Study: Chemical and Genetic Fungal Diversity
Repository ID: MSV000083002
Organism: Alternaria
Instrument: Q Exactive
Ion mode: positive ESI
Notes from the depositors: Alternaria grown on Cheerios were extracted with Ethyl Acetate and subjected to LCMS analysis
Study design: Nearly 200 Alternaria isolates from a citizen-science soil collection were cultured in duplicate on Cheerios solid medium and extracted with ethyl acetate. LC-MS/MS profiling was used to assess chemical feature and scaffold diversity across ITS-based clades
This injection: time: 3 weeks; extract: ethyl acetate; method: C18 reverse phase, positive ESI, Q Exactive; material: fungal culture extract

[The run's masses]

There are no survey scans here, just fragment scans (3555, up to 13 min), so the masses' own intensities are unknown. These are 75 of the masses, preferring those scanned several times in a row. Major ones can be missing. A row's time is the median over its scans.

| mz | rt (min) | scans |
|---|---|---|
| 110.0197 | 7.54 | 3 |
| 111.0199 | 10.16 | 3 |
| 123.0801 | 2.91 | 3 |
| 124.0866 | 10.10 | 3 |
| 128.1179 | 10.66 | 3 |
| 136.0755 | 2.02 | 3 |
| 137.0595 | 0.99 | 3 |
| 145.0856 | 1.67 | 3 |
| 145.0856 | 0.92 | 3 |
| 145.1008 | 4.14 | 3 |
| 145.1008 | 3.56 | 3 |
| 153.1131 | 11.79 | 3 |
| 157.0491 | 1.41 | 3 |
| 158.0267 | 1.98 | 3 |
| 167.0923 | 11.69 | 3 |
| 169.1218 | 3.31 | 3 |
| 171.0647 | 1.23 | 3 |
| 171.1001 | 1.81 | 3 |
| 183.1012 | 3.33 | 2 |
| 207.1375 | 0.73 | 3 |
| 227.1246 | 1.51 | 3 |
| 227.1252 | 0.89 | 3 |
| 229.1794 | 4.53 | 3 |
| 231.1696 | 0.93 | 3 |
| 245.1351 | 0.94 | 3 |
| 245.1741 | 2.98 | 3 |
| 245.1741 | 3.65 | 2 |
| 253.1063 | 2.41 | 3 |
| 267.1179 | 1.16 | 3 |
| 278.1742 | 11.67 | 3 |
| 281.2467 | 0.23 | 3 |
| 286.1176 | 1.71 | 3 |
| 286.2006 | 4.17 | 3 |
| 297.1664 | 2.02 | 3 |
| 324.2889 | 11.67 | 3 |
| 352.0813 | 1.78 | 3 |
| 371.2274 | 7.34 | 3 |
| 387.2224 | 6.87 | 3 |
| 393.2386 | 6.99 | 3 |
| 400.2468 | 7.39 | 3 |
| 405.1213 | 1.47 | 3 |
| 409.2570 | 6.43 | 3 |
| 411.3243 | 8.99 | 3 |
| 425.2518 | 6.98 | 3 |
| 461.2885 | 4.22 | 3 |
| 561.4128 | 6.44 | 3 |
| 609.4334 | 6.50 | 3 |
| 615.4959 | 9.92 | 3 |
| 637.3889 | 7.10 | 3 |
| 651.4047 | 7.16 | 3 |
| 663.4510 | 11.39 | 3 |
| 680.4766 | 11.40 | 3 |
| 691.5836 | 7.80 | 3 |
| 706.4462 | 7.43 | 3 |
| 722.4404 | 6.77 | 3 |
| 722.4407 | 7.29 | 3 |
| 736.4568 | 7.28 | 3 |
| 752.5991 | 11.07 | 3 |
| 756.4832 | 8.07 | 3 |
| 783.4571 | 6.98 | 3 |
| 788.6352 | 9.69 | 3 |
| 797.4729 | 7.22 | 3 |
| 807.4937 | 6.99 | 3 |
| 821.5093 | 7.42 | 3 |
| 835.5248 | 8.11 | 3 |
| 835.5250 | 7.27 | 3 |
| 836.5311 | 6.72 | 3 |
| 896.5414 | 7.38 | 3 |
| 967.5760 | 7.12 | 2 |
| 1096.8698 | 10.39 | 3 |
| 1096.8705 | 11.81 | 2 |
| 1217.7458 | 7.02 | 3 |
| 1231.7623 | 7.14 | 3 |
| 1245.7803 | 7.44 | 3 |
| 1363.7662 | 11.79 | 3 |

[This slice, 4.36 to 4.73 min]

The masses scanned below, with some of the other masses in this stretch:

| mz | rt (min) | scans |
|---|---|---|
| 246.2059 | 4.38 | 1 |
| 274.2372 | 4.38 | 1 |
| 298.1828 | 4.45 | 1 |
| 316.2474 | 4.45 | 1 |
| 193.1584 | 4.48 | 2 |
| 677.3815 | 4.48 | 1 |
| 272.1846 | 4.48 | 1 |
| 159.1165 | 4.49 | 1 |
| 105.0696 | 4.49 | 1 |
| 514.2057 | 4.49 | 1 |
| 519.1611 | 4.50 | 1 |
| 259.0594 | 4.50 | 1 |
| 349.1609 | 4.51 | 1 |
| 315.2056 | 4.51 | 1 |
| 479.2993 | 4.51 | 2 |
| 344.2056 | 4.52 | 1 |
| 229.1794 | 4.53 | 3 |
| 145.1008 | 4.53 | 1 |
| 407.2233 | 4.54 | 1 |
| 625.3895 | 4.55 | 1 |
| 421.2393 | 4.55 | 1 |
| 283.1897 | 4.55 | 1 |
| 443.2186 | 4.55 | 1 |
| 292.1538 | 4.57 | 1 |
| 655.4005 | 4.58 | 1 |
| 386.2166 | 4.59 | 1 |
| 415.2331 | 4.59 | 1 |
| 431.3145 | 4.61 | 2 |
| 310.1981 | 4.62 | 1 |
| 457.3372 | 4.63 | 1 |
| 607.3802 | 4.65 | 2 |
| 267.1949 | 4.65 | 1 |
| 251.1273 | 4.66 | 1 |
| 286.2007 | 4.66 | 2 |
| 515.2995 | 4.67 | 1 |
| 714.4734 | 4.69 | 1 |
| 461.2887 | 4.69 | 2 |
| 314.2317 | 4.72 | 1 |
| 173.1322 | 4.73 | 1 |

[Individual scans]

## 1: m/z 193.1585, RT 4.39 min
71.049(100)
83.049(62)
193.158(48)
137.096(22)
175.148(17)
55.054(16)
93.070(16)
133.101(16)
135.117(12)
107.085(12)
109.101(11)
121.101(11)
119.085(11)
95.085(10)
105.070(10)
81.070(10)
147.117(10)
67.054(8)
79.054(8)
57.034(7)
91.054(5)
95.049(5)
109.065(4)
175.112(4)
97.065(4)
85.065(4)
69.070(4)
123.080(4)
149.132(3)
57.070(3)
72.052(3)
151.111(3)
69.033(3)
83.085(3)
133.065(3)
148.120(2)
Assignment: Ion formula C13H21O+; adduct and structure open. (p = 1.00).
Fragment ions:
193.158 C13H21O+ (precursor)
175.148 C13H19+
147.117 C11H15+
137.096 C9H13O+
135.117 C10H15+
133.101 C10H13+
119.085 C9H11+
109.101 C8H13+
109.065 C7H9O+
107.085 C8H11+
105.070 C8H9+
95.085 C7H11+
95.049 C6H7O+
93.070 C7H9+
91.054 C7H7+
83.049 C5H7O+
81.070 C6H9+
79.054 C6H7+
71.049 C4H7O+
67.054 C5H7+
57.034 C3H5O+
55.054 C4H7+

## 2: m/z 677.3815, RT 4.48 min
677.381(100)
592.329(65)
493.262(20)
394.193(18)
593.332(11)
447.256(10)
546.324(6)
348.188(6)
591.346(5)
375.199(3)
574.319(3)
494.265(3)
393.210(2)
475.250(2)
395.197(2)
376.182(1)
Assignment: Best ion formula, uncertain: C31H54N6NaO9+. Another ion of the same compound would help confirm this. (p = 0.59).
Fragment ions:
677.381 C31H54N6NaO9+ (precursor)
592.329 C27H47N5NaO8+
574.319 C27H45N5NaO7+
546.324 C26H45N5NaO6+

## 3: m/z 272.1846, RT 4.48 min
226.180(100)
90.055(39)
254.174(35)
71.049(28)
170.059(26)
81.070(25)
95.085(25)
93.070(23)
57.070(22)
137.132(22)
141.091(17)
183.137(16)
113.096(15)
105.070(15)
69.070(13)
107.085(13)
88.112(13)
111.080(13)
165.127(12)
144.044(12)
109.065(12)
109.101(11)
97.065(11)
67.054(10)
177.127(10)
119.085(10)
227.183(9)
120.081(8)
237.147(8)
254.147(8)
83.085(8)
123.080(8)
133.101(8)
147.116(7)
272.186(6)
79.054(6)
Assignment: C14H26NO4+; most likely C14H25NO4 as [M+H]+. No structure assigned. (p = 0.88).
Fragment ions:
272.186 C14H26NO4+ (precursor)
254.174 C14H24NO3+
237.147 C14H21O3+
226.180 C13H24NO2+
183.137 C11H19O2+
177.127 C12H17O+
165.127 C11H17O+
147.116 C11H15+
141.091 C8H13O2+
137.132 C10H17+
133.101 C10H13+
123.080 C8H11O+
120.081 C8H10N+
119.085 C9H11+
113.096 C7H13O+
111.080 C7H11O+
109.101 C8H13+
109.065 C7H9O+
107.085 C8H11+
105.070 C8H9+
97.065 C6H9O+
95.085 C7H11+
93.070 C7H9+
90.055 C3H8NO2+
88.112 C5H14N+
83.085 C6H11+
81.070 C6H9+
79.054 C6H7+
71.049 C4H7O+
69.070 C5H9+
67.054 C5H7+
57.070 C4H9+

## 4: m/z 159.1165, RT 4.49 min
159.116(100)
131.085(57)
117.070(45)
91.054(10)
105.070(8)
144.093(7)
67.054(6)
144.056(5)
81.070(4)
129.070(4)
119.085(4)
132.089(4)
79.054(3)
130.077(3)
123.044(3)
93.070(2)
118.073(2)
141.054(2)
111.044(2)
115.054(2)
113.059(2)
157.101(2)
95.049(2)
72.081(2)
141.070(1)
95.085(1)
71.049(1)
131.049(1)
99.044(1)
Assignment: Ion formula C12H15+; adduct and structure open. (p = 1.00).
Fragment ions:
159.116 C12H15+ (precursor)
144.093 C11H12+•
131.085 C10H11+
129.070 C10H9+
119.085 C9H11+
117.070 C9H9+
105.070 C8H9+
93.070 C7H9+
91.054 C7H7+
81.070 C6H9+
79.054 C6H7+
67.054 C5H7+

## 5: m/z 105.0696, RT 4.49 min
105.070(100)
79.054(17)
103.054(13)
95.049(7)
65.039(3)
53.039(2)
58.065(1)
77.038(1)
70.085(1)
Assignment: Ion formula C8H9+; adduct and structure open. May be an in-source fragment. (p = 1.00).
Fragment ions:
105.070 C8H9+ (precursor)
79.054 C6H7+
77.038 C6H5+
65.039 C5H5+
53.039 C4H5+

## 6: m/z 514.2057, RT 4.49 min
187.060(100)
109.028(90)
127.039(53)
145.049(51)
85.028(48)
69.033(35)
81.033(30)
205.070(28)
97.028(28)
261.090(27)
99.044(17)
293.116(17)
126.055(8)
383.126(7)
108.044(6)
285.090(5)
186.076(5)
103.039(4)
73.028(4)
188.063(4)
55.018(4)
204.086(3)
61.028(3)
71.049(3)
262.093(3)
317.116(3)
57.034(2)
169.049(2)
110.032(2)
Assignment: C27H32NO9+; most likely C27H28O9 as [M+NH4]+. No structure assigned. (p = 1.00).
Fragment ions:
383.126 C25H19O4+
293.116 C19H17O3+
261.090 C18H13O2+
205.070 C8H13O6+
187.060 C8H11O5+
186.076 C8H12NO4+
145.049 C6H9O4+
127.039 C6H7O3+
109.028 C6H5O2+
103.039 C4H7O3+
99.044 C5H7O2+
97.028 C5H5O2+
85.028 C4H5O2+
81.033 C5H5O+
73.028 C3H5O2+
69.033 C4H5O+

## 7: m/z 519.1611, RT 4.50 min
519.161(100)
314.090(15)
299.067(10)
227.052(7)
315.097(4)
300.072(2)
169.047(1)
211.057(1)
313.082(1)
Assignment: Elutes with scan 6, and together they fit one molecule, C27H28O9, as [M+NH4]+ there and [M+Na]+ here. The ion is then C27H28NaO9+.
Fragment ions:
519.161 C27H28NaO9+ (precursor)
314.090 C19H15NaO3+•
299.067 C18H12NaO3+
227.052 C8H12NaO6+
211.057 C8H12NaO5+
169.047 C6H10NaO4+

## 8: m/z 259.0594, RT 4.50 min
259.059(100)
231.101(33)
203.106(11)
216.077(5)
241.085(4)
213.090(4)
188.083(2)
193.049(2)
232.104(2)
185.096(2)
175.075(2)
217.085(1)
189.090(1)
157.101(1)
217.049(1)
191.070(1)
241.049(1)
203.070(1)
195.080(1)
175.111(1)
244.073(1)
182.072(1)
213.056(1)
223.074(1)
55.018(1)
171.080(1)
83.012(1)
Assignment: Ion formula C14H11O5+; adduct and structure open. This scan alone may not settle the call.

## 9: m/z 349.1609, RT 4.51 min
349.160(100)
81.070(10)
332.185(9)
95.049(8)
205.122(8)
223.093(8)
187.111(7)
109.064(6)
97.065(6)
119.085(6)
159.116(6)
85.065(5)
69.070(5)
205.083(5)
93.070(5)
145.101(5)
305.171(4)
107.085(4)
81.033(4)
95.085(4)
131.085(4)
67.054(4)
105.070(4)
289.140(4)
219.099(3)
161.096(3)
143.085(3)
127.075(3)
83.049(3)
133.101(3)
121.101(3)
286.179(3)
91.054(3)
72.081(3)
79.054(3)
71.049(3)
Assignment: C17H26NaO6+; most likely C17H26O6 as [M+Na]+. No structure assigned. (p = 0.99).
Fragment ions:
349.160 C17H26NaO6+ (precursor)
305.171 C16H26NaO4+
289.140 C15H22NaO4+
223.093 C10H16NaO4+
219.099 C11H16NaO3+
205.122 C13H17O2+
205.083 C10H14NaO3+
187.111 C13H15O+
161.096 C11H13O+
159.116 C12H15+
145.101 C11H13+
143.085 C11H11+
133.101 C10H13+
131.085 C10H11+
127.075 C7H11O2+
119.085 C9H11+
109.064 C7H9O+
107.085 C8H11+
105.070 C8H9+
97.065 C6H9O+
95.085 C7H11+
95.049 C6H7O+
93.070 C7H9+
91.054 C7H7+
85.065 C5H9O+
83.049 C5H7O+
81.070 C6H9+
81.033 C5H5O+
79.054 C6H7+
71.049 C4H7O+
69.070 C5H9+
67.054 C5H7+

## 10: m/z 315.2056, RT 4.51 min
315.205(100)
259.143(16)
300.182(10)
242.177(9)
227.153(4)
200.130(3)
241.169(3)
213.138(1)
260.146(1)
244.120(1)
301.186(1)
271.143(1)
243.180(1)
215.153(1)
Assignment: Ion formula C19H27N2O2+; adduct and structure open. (p = 0.99).
Fragment ions:
315.205 C19H27N2O2+ (precursor)
300.182 C18H24N2O2+•
271.143 C16H19N2O2+
259.143 C15H19N2O2+
242.177 C16H22N2+•
241.169 C16H21N2+
227.153 C15H19N2+
213.138 C14H17N2+
200.130 C13H16N2+•

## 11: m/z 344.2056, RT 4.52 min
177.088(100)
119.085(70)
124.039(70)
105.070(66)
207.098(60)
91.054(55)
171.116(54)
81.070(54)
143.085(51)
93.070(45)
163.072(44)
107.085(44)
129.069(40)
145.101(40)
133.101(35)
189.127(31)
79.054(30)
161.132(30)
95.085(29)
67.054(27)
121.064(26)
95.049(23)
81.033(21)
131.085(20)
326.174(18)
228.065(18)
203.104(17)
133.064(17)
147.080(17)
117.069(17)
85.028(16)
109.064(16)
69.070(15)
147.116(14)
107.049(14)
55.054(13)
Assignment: Comes out with scan 9, and the two masses fit one molecule, C17H26O6, as [M+Na]+ there and [M+NH4]+ here. So this ion is probably C17H30NO6+.
Fragment ions:
189.127 C13H17O+
171.116 C13H15+
161.132 C12H17+
147.116 C11H15+
147.080 C10H11O+
145.101 C11H13+
143.085 C11H11+
133.101 C10H13+
133.064 C9H9O+
131.085 C10H11+
129.069 C10H9+
121.064 C8H9O+
119.085 C9H11+
117.069 C9H9+
109.064 C7H9O+
107.085 C8H11+
107.049 C7H7O+
105.070 C8H9+
95.085 C7H11+
95.049 C6H7O+
93.070 C7H9+
91.054 C7H7+
85.028 C4H5O2+
81.070 C6H9+
81.033 C5H5O+
79.054 C6H7+
69.070 C5H9+
67.054 C5H7+
55.054 C4H7+

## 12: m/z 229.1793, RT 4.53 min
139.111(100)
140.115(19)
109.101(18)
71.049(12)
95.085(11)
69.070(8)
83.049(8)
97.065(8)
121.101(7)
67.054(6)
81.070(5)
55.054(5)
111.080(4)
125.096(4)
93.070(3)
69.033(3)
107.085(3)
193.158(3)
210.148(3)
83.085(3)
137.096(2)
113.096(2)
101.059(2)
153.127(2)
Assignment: Ion formula C13H25O3+; adduct and structure open. (p = 0.99).
Fragment ions:
139.111 C9H15O+
109.101 C8H13+
97.065 C6H9O+
95.085 C7H11+
83.049 C5H7O+
81.070 C6H9+
71.049 C4H7O+
69.070 C5H9+
67.054 C5H7+
55.054 C4H7+

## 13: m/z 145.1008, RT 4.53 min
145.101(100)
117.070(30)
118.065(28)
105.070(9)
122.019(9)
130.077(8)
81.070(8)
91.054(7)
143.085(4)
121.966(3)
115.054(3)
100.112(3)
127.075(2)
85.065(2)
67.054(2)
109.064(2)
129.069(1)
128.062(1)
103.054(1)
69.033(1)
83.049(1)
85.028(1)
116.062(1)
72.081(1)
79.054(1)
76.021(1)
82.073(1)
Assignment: Ion formula C11H13+; adduct and structure open. (p = 1.00).
Fragment ions:
145.101 C11H13+ (precursor)
130.077 C10H10+•
129.069 C10H9+
117.070 C9H9+
115.054 C9H7+
105.070 C8H9+
91.054 C7H7+
81.070 C6H9+
67.054 C5H7+

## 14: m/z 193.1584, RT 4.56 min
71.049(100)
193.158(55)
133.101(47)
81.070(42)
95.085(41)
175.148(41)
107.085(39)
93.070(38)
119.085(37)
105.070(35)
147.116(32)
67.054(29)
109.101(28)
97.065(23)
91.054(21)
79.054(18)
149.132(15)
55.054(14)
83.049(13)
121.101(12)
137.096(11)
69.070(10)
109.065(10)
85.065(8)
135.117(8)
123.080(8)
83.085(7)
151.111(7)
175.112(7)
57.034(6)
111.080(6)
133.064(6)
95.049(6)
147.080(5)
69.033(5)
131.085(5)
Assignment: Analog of b-Caryophyllene oxide (C=C1CCC2OC2(C)CCC2C1CC2(C)C); mass difference -28.0313, -C2H4. Likely C13H20O, observed as [M+H]+. Treat the relationship as a lead only.
Fragment ions:
193.158 C13H21O+ (precursor)
175.148 C13H19+
151.111 C10H15O+
149.132 C11H17+
147.116 C11H15+
137.096 C9H13O+
135.117 C10H15+
133.101 C10H13+
131.085 C10H11+
123.080 C8H11O+
119.085 C9H11+
111.080 C7H11O+
109.101 C8H13+
109.065 C7H9O+
107.085 C8H11+
105.070 C8H9+
97.065 C6H9O+
95.085 C7H11+
95.049 C6H7O+
93.070 C7H9+
91.054 C7H7+
85.065 C5H9O+
83.085 C6H11+
83.049 C5H7O+
81.070 C6H9+
79.054 C6H7+
71.049 C4H7O+
69.070 C5H9+
69.033 C4H5O+
67.054 C5H7+
57.034 C3H5O+
55.054 C4H7+

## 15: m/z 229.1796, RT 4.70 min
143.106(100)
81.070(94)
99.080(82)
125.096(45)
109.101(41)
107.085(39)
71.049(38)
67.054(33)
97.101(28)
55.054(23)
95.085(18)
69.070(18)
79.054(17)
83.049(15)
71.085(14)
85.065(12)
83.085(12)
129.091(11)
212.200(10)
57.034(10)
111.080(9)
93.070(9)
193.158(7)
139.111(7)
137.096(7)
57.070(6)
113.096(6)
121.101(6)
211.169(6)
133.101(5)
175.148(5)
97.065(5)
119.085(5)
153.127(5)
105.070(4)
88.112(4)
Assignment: C13H25O3+; most likely C13H24O3 as [M+H]+. No structure assigned. (p = 0.83).
Fragment ions:
211.169 C13H23O2+
193.158 C13H21O+
175.148 C13H19+
153.127 C10H17O+
143.106 C8H15O2+
139.111 C9H15O+
133.101 C10H13+
129.091 C7H13O2+
125.096 C8H13O+
119.085 C9H11+
113.096 C7H13O+
111.080 C7H11O+
109.101 C8H13+
107.085 C8H11+
105.070 C8H9+
99.080 C6H11O+
97.101 C7H13+
97.065 C6H9O+
95.085 C7H11+
93.070 C7H9+
85.065 C5H9O+
83.085 C6H11+
83.049 C5H7O+
81.070 C6H9+
79.054 C6H7+
71.085 C5H11+
71.049 C4H7O+
69.070 C5H9+
67.054 C5H7+
57.070 C4H9+
57.034 C3H5O+
55.054 C4H7+

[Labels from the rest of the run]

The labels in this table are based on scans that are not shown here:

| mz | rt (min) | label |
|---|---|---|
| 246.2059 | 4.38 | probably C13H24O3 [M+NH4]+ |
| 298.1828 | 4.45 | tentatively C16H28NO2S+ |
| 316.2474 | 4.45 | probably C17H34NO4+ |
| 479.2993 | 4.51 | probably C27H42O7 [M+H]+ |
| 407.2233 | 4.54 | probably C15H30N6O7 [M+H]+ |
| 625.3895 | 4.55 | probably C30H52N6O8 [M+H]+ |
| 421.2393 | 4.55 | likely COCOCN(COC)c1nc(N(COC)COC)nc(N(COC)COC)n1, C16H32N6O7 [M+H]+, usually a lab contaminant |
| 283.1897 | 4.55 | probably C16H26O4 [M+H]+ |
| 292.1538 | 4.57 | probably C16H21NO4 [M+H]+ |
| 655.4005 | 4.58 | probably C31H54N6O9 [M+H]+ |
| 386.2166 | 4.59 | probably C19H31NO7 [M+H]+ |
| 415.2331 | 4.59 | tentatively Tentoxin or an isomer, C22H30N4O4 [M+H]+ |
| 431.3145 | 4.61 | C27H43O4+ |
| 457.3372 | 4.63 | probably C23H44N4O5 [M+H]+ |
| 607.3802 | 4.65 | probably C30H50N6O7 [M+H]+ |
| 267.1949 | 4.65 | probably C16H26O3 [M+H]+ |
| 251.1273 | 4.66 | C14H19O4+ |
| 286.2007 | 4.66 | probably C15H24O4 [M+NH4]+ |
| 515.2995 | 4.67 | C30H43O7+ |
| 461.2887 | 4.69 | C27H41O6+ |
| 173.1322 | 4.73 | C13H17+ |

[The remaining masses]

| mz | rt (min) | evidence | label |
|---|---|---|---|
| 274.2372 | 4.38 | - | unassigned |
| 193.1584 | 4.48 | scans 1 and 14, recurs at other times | probably C13H20O [M+H]+ (perhaps background, or a peak's tail) |
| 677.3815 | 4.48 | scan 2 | tentatively C31H54N6NaO9+ |
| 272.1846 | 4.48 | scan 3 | probably C14H25NO4 [M+H]+ |
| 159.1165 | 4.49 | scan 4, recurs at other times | C12H15+ (perhaps background, or a peak's tail) |
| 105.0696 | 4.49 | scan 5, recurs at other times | C8H9+ (perhaps background, or a peak's tail) |
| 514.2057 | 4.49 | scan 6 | probably C27H28O9 [M+NH4]+ |
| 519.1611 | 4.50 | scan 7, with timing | probably [M+Na]+ of the molecule that gives 514.2057 (C27H28O9) |
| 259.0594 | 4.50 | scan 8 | probably C14H11O5+ |
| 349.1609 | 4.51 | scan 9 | probably C17H26O6 [M+Na]+ |
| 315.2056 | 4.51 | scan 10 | C19H27N2O2+ |
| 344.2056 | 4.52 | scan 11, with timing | probably [M+NH4]+ of the molecule that gives 349.1609 (C17H26O6) |
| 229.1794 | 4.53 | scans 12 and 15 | probably C13H24O3 [M+H]+ |
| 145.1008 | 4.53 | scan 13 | C11H13+ |
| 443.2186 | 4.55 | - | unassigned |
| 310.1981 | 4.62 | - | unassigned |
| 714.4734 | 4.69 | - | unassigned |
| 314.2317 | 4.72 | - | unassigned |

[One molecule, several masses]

- At 4.49 min, 2 masses probably come from one molecule, C27H28O9: 514.2057 [M+NH4]+ and 519.1611 [M+Na]+.
- At 4.51 min, 2 masses probably come from one molecule, C17H26O6: 349.1609 [M+Na]+ and 344.2056 [M+NH4]+.